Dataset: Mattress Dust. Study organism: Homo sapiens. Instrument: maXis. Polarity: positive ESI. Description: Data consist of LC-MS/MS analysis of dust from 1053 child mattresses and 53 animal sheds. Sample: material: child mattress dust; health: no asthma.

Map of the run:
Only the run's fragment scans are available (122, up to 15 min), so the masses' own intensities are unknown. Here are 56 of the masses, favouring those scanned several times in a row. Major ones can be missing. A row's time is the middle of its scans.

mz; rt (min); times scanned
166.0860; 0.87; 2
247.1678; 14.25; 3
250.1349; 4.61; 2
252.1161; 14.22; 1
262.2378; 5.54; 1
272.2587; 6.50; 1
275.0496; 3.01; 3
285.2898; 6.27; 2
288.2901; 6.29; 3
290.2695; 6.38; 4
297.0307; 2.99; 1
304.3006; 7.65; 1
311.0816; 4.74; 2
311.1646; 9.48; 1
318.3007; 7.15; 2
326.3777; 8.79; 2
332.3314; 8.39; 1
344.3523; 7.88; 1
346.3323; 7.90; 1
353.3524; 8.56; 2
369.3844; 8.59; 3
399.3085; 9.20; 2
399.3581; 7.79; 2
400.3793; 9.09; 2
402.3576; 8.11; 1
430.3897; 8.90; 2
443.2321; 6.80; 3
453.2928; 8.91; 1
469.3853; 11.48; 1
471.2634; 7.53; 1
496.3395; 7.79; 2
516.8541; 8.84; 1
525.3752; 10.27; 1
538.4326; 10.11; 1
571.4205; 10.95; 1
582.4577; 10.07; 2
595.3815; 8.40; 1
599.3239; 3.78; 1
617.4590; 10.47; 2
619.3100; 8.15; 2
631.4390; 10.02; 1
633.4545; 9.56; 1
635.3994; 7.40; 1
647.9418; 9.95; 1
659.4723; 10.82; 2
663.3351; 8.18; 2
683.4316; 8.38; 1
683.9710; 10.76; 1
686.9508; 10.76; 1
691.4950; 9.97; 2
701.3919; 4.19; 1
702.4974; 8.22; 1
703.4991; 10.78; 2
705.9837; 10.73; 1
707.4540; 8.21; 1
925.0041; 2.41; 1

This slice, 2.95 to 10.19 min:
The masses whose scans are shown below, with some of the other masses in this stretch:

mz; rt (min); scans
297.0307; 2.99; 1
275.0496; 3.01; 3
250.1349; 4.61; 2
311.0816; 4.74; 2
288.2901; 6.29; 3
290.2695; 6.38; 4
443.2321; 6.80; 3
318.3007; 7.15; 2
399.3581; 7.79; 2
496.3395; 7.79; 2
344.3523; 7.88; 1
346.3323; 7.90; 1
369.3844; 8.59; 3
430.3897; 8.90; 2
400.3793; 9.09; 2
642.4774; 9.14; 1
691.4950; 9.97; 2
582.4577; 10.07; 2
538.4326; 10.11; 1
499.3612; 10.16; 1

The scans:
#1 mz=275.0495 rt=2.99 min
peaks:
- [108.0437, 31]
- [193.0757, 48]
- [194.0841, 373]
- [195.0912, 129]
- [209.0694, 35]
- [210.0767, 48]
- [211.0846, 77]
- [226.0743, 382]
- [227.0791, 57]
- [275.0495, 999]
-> Ensulizole, C13H10N2O3S, [M+H]+, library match (level 2). SMILES O=S(=O)(O)c1ccc2[nH]c(-c3ccccc3)nc2c1. (Organoheterocyclic compounds > Benzimidazoles).
Fragment ions: m/z 108.0437 C6H6NO+; m/z 193.0757 C13H9N2+ (piece *c1ccc2[nH]c(-c3ccccc3)nc2c1); m/z 195.0912 C13H11N2+ (piece *c1ccc2[nH]c(-c3ccccc3)nc2c1); m/z 211.0846 C13H11N2O+; m/z 275.0495 precursor

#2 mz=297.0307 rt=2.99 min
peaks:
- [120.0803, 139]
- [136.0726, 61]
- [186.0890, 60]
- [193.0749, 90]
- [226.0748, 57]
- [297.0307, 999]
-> Appears at about the same time as scan 1, and together they fit one molecule, C13H10N2O3S, as [M+H]+ there and [M+Na]+ here. So this ion is probably C13H10N2NaO3S+.

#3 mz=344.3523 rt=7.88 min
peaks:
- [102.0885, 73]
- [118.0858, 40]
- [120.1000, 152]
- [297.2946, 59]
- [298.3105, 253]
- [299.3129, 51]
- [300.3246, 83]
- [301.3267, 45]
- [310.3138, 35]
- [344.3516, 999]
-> [M]+ of C21H46NO2; a weak lead is hexadecyl-bis(2-hydroxyethyl)-methylazanium, CCCCCCCCCCCCCCCC[N+](C)(CCO)CCO or something close to it. (p = 0.59). Likely class: Organonitrogen compounds. A better scan would help confirm this.
Fragment ions: m/z 118.0858 C5H12NO2+; m/z 120.1000 C5H14NO2+; m/z 298.3105 C19H40NO+; m/z 300.3246 C19H42NO+; m/z 310.3138 C20H40NO+; m/z 344.3516 precursor

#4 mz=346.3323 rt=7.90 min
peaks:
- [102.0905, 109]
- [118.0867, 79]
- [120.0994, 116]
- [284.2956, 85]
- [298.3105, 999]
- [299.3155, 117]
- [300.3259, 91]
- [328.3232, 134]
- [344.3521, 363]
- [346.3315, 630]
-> Likely formula C20H43NO3 ([M+H]+, ion C20H44NO3+). (p = 0.74).
Structure candidates for C20H43NO3 [M+H]+, most likely first: N,N-bis(2-hydroxyethyl)hexadecan-1-amine oxide, CCCCCCCCCCCCCCCC[N+]([O-])(CCO)CCO 46%; something else 54%
Fragment ions: m/z 102.0905 C5H12NO+; m/z 118.0867 C5H12NO2+; m/z 284.2956 C18H38NO+; m/z 298.3105 C19H40NO+; m/z 300.3259 C19H42NO+; m/z 328.3232 C20H42NO2+; m/z 346.3315 precursor

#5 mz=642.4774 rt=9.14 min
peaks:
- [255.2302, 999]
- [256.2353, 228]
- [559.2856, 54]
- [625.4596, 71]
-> [M+NH4]+ of C32H64O11; probably CCCCCCCCCCCCCC(=O)OCCOCCOCCOCCOCCOCCOCCOCCOCCO or a near isomer. (p = 0.72). Likely class: Fatty Acyls.
Fragment ions: m/z 255.2302 C16H31O2+

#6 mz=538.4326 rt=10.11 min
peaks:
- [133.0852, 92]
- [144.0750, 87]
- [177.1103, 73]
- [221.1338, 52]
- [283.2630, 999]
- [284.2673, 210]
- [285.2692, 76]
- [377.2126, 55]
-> [M+NH4]+ of C28H56O8; probably CCCCCCCCCCCCCCCC(=O)OCCOCCOCCOCCOCCOCCO or a near isomer. (p = 0.71). Likely class: Fatty Acyls.
Fragment ions: m/z 221.1338 C17H17+; m/z 283.2630 C18H35O2+

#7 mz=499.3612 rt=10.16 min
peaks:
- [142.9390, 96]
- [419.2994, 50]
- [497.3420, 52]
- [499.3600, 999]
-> Best ion formula, uncertain: C26H52NaO7+. A better scan would help confirm this.

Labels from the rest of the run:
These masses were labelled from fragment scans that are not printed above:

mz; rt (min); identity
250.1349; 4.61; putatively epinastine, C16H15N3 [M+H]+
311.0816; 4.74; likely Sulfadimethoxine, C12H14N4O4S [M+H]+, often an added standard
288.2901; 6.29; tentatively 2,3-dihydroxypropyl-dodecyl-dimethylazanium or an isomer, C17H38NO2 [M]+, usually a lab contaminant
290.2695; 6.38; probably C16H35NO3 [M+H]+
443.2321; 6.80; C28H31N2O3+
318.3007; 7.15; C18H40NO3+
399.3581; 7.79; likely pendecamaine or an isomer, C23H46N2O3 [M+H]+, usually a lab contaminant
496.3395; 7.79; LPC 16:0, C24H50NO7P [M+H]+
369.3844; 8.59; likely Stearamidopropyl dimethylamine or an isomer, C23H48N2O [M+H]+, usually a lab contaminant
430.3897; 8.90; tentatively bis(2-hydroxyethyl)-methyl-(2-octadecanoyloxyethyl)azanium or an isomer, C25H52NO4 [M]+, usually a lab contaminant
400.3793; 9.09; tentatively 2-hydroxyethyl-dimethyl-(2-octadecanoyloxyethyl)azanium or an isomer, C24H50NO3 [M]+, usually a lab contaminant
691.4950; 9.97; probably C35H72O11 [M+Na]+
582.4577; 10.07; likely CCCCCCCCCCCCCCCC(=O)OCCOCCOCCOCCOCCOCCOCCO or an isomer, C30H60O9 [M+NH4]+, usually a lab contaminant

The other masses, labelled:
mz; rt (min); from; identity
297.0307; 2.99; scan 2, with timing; probably [M+Na]+ of the molecule that gives 275.0496 (putatively Ensulizole), usually a lab contaminant
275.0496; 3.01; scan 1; putatively Ensulizole, C13H10N2O3S [M+H]+, usually a lab contaminant
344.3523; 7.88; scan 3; tentatively hexadecyl-bis(2-hydroxyethyl)-methylazanium or an isomer, C21H46NO2 [M]+, usually a lab contaminant
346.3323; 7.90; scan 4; probably C20H43NO3 [M+H]+
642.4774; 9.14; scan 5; likely CCCCCCCCCCCCCC(=O)OCCOCCOCCOCCOCCOCCOCCOCCOCCO or an isomer, C32H64O11 [M+NH4]+, usually a lab contaminant
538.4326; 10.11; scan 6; likely CCCCCCCCCCCCCCCC(=O)OCCOCCOCCOCCOCCOCCO or an isomer, C28H56O8 [M+NH4]+, usually a lab contaminant
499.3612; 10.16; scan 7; tentatively C26H52NaO7+

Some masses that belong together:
- At 3.01 min, 2 masses probably come from one molecule, putatively Ensulizole (C13H10N2O3S), usually a lab contaminant: 275.0496 [M+H]+ and 297.0307 [M+Na]+.